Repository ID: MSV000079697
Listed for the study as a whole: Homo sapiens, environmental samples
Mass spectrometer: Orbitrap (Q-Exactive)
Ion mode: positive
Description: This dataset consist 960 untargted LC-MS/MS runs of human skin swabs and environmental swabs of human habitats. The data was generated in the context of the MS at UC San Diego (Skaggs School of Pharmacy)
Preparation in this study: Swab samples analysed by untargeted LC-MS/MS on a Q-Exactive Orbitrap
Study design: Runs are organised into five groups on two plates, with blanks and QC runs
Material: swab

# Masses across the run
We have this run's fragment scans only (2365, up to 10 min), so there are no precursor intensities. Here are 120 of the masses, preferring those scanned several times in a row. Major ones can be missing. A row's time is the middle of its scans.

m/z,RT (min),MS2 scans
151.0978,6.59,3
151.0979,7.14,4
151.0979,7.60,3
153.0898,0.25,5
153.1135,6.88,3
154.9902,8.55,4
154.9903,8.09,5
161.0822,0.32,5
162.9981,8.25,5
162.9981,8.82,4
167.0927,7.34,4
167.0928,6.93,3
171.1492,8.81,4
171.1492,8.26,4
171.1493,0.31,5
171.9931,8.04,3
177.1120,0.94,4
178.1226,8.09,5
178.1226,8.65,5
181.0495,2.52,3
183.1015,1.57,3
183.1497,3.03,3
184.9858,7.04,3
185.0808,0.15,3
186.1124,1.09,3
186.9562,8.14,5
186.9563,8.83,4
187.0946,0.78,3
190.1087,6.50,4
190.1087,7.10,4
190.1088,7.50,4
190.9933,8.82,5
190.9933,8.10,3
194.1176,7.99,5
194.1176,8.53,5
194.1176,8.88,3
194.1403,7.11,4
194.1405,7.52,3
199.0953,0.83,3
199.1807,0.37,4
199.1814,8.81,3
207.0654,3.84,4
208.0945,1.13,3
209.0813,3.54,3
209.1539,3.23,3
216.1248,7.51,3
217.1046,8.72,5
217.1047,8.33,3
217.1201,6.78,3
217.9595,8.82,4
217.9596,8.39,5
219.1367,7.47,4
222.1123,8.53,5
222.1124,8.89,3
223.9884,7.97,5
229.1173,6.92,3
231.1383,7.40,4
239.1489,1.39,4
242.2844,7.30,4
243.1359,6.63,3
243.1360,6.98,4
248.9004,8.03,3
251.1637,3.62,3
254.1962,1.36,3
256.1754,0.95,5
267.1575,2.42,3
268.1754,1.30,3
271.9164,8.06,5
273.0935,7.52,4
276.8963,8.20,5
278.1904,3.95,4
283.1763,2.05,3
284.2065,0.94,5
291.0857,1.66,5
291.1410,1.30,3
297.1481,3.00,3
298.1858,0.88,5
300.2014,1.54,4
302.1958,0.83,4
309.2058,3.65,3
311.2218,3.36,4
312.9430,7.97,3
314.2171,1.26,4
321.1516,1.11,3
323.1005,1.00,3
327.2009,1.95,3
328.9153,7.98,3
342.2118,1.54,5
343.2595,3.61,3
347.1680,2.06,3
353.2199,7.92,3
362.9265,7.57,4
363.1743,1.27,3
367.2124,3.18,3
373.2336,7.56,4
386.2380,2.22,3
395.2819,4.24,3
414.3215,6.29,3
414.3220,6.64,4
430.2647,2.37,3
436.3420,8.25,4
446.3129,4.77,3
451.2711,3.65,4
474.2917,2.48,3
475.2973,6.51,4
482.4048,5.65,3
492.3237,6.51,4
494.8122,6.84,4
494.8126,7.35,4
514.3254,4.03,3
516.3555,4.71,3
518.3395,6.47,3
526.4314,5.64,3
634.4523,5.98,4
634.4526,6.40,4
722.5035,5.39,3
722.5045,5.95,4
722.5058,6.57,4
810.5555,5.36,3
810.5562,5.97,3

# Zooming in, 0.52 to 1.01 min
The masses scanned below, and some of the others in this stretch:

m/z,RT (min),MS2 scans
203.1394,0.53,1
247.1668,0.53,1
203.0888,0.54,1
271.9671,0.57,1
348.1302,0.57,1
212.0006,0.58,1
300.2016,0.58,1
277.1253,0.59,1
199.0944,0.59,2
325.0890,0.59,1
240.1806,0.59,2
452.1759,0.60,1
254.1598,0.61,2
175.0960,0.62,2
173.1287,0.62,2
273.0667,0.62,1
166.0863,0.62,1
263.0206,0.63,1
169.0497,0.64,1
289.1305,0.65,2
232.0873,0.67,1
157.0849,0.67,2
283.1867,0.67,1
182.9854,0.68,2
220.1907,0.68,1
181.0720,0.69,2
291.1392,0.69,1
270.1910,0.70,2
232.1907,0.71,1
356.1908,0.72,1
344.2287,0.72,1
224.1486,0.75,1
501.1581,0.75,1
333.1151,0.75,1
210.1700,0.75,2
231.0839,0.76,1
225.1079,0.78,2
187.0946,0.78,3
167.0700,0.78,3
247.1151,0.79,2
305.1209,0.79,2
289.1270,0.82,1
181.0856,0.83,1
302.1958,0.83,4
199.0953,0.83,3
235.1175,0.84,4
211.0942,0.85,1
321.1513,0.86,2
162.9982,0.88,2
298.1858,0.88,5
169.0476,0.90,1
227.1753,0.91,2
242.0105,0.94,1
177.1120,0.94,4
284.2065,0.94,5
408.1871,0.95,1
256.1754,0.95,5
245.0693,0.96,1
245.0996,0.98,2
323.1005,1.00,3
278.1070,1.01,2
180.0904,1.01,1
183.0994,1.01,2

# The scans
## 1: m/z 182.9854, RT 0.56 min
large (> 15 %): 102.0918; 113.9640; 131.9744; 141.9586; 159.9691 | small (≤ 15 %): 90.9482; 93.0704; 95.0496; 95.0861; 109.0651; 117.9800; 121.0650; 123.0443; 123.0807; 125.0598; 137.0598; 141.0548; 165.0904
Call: Reads as iron adduct ion (FeC5H7N2O2+). Estimated probability 0.70.

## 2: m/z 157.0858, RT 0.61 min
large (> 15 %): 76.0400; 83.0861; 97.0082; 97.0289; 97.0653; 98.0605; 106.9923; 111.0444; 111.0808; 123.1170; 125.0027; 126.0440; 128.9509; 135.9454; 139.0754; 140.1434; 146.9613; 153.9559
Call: Ion C8H13O3+, likely [M+H]+ of C8H12O3; structure open. Some main peaks are unassigned, so the spectrum may be mixed.

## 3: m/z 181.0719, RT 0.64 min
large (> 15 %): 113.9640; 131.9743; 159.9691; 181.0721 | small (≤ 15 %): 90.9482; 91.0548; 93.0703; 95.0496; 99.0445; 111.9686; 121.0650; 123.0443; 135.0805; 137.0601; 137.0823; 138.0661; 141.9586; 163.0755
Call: Best ion formula, uncertain: C7H9N4O2+. Some main peaks are unassigned, so the spectrum may be mixed.

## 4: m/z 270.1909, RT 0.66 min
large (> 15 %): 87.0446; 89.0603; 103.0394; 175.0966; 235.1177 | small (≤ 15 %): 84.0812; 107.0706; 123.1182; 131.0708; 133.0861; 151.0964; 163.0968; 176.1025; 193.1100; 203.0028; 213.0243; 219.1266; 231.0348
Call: Ion C11H28NO6+, likely [M+NH4]+ of C11H24O6; structure open. A better scan would help confirm this. Estimated probability 0.74.
Fragment ions: 175.0966 C8H15O4+; 151.0964 C6H15O4+; 131.0708 C6H11O3+; 107.0706 C4H11O3+; 103.0394 C4H7O3+; 89.0603 C4H9O2+; 87.0446 C4H7O2+

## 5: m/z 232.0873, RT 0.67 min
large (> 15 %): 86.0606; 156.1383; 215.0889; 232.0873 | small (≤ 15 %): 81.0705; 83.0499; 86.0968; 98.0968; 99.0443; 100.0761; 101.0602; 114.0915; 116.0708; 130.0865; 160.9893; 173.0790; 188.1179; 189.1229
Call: Fragments with one fitting formula: 83.0499 C5H7O+, 81.0705 C6H9+.

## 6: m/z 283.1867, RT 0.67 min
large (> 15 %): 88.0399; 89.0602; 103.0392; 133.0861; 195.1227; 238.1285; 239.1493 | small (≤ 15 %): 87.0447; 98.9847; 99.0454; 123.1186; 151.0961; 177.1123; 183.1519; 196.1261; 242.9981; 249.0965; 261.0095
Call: Formula candidates: C11H27N2O6+ 0.19. Precursor loses C2H7N to 238.1285. Fragments with one fitting formula: 103.0392 C4H7O3+, 89.0602 C4H9O2+, 87.0447 C4H7O2+. Commonly read as 89.0602 (polyethylene glycol unit), though other structures fit.

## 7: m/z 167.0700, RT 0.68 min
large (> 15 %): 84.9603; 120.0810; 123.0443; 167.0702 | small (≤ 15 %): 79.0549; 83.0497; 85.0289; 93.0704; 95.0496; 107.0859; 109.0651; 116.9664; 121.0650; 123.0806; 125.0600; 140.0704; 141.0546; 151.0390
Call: Precursor loses C2H2O to 125.0600, CO2 to 123.0806, CH2O2 to 121.0650, C2H2O3 to 93.0704. Fragments with one fitting formula: 141.0546 C7H9O3+, 125.0600 C7H9O2+, 123.0806 C8H11O+, 123.0443 C7H7O2+, 121.0650 C8H9O+, 109.0651 C7H9O+, 107.0859 C8H11+, 95.0496 C6H7O+, 93.0704 C7H9+, 85.0289 C4H5O2+, 83.0497 C5H7O+, 79.0549 C6H7+.

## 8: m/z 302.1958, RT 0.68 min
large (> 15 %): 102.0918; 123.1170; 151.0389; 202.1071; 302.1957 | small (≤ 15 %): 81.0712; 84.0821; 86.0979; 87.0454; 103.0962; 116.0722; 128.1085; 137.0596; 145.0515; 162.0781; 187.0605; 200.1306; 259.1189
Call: Best ion formula, uncertain: C15H28NO5+. Estimated probability 0.66.
Fragment ions: 302.1957 precursor; 202.1071 C9H16NO4+; 187.0605 C8H11O5+; 151.0389 C8H7O3+; 137.0596 C8H9O2+; 123.1170 C9H15+; 102.0918 C5H12NO+
Possible structures for C15H27NO5 [M+H]+ (probability): CC1(C)CC(O)CC(C)(C)N1CCOC(=O)CCC(=O)O (41%); CC1(C)CC(OC(=O)CCC(=O)O)CC(C)(C)N1CCO (8%); not listed (51%)

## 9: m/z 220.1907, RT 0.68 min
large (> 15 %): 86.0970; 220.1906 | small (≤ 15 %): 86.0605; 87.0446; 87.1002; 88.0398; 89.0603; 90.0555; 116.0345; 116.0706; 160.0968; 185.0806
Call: Ion C11H26NO3+, likely [M+H]+ of C11H25NO3; structure open. Estimated probability 0.86.
Fragment ions: 220.1906 precursor; 90.0555 C3H8NO2+; 88.0398 C3H6NO2+; 87.0446 C4H7O2+; 86.0970 C5H12N+; 86.0605 C4H8NO+

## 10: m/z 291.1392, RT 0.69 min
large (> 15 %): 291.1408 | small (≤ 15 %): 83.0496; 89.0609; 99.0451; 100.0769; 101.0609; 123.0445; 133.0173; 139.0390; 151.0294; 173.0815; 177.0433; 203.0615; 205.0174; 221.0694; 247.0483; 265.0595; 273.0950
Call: Fragments with one fitting formula: 83.0496 C5H7O+.

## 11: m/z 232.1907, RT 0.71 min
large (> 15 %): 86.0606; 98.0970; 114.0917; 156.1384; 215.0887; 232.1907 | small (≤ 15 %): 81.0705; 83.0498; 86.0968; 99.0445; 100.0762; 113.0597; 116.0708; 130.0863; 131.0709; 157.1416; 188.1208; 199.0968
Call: Ion C12H26NO3+, likely [M+H]+ of C12H25NO3; structure open. Estimated probability 0.72.
Fragment ions: 232.1907 precursor; 156.1384 C9H18NO+ (loss of C3H8O2); 131.0709 C6H11O3+; 130.0863 C6H12NO2+; 116.0708 C5H10NO2+; 114.0917 C6H12NO+; 113.0597 C6H9O2+; 100.0762 C5H10NO+; 99.0445 C5H7O2+; 98.0970 C6H12N+; 86.0968 C5H12N+; 86.0606 C4H8NO+; 83.0498 C5H7O+; 81.0705 C6H9+

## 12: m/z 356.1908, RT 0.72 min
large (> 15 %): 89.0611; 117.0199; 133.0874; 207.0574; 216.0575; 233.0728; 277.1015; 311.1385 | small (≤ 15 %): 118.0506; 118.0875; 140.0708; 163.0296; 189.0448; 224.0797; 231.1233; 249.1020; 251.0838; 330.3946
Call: Best ion formula, uncertain: C14H30NO9+. A better scan would help confirm this. Some main peaks are unassigned, so the spectrum may be mixed.

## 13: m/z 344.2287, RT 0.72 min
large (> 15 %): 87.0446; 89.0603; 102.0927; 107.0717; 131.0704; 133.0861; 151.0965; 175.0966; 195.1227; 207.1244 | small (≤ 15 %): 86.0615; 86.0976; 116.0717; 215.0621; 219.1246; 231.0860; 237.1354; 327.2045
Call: [M+NH4]+ of C14H30O8; a weak lead is heptaethylene glycol, OCCOCCOCCOCCOCCOCCOCCO or something close to it. Estimated probability 0.60.
Fragment ions: 195.1227 C8H19O5+; 175.0966 C8H15O4+; 151.0965 C6H15O4+; 131.0704 C6H11O3+; 89.0603 C4H9O2+; 87.0446 C4H7O2+
Possible structures for C14H30O8 [M+NH4]+ (probability): heptaethylene glycol, OCCOCCOCCOCCOCCOCCOCCO (44%); not listed (56%)

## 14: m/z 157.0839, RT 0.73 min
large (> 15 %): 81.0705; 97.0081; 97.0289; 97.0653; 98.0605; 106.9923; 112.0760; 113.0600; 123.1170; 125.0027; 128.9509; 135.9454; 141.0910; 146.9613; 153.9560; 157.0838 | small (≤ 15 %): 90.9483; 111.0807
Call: Best ion formula, uncertain: C6H14NaO3+. This spectrum alone may not be enough to confirm it. Some main peaks are unassigned, so the spectrum may be mixed.

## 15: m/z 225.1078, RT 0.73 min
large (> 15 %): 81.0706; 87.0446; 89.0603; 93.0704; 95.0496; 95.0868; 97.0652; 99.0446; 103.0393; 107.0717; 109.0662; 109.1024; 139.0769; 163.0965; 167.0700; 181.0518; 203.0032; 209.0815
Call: Fragments with one fitting formula: 103.0393 C4H7O3+, 97.0652 C6H9O+, 95.0496 C6H7O+, 93.0704 C7H9+, 89.0603 C4H9O2+, 87.0446 C4H7O2+, 81.0706 C6H9+. Commonly read as 89.0603 (polyethylene glycol unit), though other structures fit.

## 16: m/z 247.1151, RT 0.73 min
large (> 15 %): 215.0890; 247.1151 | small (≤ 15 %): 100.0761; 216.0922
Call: Best ion formula, uncertain: C9H20NaO6+. Estimated probability 0.79.
Fragment ions: 247.1151 precursor; 215.0890 C8H16NaO5+ (loss of CH4O)

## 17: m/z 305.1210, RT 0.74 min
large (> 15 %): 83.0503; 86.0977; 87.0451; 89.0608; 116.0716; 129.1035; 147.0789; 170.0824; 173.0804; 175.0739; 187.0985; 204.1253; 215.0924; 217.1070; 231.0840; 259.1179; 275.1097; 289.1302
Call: Not annotated.

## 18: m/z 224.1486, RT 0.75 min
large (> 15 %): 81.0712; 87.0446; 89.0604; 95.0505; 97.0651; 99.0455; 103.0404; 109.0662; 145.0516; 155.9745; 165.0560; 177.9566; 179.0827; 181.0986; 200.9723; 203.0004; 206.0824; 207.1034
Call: Best ion formula, uncertain: C9H22NO5+. Another ion of the same compound would help confirm this. Some main peaks are unassigned, so the spectrum may be mixed.

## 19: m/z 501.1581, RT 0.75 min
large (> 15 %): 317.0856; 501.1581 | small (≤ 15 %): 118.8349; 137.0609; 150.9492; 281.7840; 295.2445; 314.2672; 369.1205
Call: Ion C20H30NaO13+, likely [M+Na]+ of C20H30O13; structure open. A better scan would help confirm this. Estimated probability 0.92.
Fragment ions: 501.1581 precursor; 317.0856 C11H18NaO9+; 137.0609 C8H9O2+

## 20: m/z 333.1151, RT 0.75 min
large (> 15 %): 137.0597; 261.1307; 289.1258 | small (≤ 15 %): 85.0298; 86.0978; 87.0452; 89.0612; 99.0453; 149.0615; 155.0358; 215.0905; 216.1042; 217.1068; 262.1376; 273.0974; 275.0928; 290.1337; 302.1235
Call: Precursor loses CO2 to 289.1258.

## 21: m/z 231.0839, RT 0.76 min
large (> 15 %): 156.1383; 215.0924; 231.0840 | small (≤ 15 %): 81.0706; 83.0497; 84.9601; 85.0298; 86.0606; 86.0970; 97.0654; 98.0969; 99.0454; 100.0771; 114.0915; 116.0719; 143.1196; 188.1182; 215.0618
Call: Fragments with one fitting formula: 86.0606 C4H8NO+, 81.0706 C6H9+.

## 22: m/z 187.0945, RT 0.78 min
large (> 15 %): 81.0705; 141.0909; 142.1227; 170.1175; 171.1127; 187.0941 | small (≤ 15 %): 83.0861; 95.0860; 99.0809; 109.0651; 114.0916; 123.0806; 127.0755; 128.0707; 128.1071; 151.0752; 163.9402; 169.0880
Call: Fragments with one fitting formula: 128.0707 C6H10NO2+, 114.0916 C6H12NO+.

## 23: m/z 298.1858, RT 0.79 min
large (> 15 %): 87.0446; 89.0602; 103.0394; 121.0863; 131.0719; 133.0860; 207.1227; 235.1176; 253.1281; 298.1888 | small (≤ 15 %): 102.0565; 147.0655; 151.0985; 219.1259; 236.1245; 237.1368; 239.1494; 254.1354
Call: Ion C12H28NO7+, likely [M+NH4]+ of C12H24O7; structure open. Estimated probability 0.95. Likely class: Carboxylic acids and derivatives.
Fragment ions: 298.1888 precursor; 253.1281 C10H21O7+ (loss of C2H7N); 239.1494 C10H23O6+ (loss of C2H5NO); 235.1176 C10H19O6+; 207.1227 C9H19O5+ (loss of C3H9NO2); 151.0985 C9H13NO+•; 147.0655 C6H11O4+; 121.0863 C5H13O3+; 103.0394 C4H7O3+; 89.0602 C4H9O2+; 87.0446 C4H7O2+
Possible structures for C12H24O7 [M+NH4]+ (probability): CCOC(=O)COCCOCCOCCOCCO (48%); not listed (52%)

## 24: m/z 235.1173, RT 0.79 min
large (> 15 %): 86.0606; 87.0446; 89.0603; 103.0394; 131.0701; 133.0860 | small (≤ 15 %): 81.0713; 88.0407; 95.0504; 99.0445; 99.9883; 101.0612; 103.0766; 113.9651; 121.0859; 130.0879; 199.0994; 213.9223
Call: Best ion formula, uncertain: C10H19O6+. Estimated probability 0.65.
Fragment ions: 131.0701 C6H11O3+; 121.0859 C5H13O3+; 103.0394 C4H7O3+; 99.0445 C5H7O2+; 89.0603 C4H9O2+; 87.0446 C4H7O2+

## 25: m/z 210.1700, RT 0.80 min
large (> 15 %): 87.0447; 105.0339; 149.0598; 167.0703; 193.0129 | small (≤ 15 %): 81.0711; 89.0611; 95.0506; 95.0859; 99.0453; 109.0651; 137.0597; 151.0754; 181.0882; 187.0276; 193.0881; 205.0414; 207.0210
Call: No annotation.

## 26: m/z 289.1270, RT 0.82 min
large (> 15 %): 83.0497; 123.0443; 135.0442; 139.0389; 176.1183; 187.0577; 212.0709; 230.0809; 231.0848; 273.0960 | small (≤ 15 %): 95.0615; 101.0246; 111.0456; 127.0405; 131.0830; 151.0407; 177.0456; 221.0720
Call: Fragments with one fitting formula: 139.0389 C7H7O3+, 123.0443 C7H7O2+, 83.0497 C5H7O+.

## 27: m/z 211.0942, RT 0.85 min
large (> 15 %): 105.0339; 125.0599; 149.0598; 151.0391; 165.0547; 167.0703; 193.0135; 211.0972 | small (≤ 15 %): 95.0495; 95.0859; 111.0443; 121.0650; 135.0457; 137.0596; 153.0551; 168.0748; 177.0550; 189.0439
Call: Best ion formula, uncertain: C9H16NaO4+. A better scan would help confirm this.

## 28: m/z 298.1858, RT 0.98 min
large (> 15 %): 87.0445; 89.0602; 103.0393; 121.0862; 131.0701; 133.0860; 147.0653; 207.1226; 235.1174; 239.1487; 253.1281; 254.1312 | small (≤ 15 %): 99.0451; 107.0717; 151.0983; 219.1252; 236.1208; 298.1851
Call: Ion C12H28NO7+, likely [M+NH4]+ of C12H24O7; structure open. Estimated probability 0.96.
Fragment ions: 298.1851 precursor; 253.1281 C10H21O7+ (loss of C2H7N); 239.1487 C10H23O6+ (loss of C2H5NO); 235.1174 C10H19O6+; 207.1226 C9H19O5+ (loss of C3H9NO2); 147.0653 C6H11O4+; 131.0701 C6H11O3+; 121.0862 C5H13O3+; 103.0393 C4H7O3+; 99.0451 C5H7O2+; 89.0602 C4H9O2+; 87.0445 C4H7O2+
Possible structures for C12H24O7 [M+NH4]+ (probability): CCOC(=O)COCCOCCOCCOCCO (48%); not listed (52%)

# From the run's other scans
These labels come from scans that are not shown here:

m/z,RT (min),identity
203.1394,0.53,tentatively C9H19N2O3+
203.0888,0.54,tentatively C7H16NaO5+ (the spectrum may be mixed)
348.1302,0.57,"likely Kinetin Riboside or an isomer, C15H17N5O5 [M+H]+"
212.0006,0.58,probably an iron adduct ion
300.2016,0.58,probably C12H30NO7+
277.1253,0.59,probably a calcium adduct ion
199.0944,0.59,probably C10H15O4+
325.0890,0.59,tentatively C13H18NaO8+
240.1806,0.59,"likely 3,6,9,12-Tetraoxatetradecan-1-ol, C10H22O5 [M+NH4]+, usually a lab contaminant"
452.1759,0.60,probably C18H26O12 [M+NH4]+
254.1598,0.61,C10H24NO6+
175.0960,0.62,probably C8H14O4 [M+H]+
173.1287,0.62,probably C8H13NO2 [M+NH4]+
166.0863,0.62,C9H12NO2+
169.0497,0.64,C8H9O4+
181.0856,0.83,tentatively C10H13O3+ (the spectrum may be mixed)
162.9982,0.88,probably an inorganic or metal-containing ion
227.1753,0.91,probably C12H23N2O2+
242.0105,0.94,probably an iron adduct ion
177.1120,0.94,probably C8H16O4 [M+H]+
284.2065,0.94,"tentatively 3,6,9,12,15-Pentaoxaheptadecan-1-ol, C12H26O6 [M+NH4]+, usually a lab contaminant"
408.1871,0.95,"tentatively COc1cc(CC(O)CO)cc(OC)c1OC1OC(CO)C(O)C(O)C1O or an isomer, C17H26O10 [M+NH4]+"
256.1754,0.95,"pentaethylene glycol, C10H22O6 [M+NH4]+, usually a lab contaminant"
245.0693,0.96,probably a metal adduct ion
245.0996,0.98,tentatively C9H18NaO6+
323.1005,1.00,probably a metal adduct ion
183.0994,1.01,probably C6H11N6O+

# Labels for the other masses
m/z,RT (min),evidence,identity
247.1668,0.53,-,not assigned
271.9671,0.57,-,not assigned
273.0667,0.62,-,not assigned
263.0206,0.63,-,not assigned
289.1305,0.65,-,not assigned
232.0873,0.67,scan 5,not assigned
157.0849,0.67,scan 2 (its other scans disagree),probably C8H12O3 [M+H]+ (the spectrum may be mixed)
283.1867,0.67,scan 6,not assigned
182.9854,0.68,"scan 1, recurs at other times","probably an iron adduct ion (perhaps background, or a peak's tail)"
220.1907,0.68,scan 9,probably C11H25NO3 [M+H]+
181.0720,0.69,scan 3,tentatively C7H9N4O2+ (the spectrum may be mixed)
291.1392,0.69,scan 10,not assigned
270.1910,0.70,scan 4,probably C11H24O6 [M+NH4]+
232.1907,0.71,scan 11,probably C12H25NO3 [M+H]+
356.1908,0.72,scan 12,tentatively C14H30NO9+ (the spectrum may be mixed)
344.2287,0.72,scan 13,"tentatively heptaethylene glycol or an isomer, C14H30O8 [M+NH4]+, usually a lab contaminant"
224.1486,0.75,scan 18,tentatively C9H22NO5+ (the spectrum may be mixed)
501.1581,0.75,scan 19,probably C20H30O13 [M+Na]+
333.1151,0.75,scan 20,not assigned
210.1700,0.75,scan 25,not assigned
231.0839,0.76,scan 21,not assigned
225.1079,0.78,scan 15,not assigned
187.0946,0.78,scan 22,not assigned
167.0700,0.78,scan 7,not assigned
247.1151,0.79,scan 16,tentatively C9H20NaO6+
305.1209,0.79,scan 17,not assigned
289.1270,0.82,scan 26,not assigned
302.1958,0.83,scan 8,tentatively C15H28NO5+
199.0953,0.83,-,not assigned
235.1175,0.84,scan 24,tentatively C10H19O6+
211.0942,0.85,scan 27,tentatively C9H16NaO4+
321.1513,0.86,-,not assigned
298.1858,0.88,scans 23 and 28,probably C12H24O7 [M+NH4]+
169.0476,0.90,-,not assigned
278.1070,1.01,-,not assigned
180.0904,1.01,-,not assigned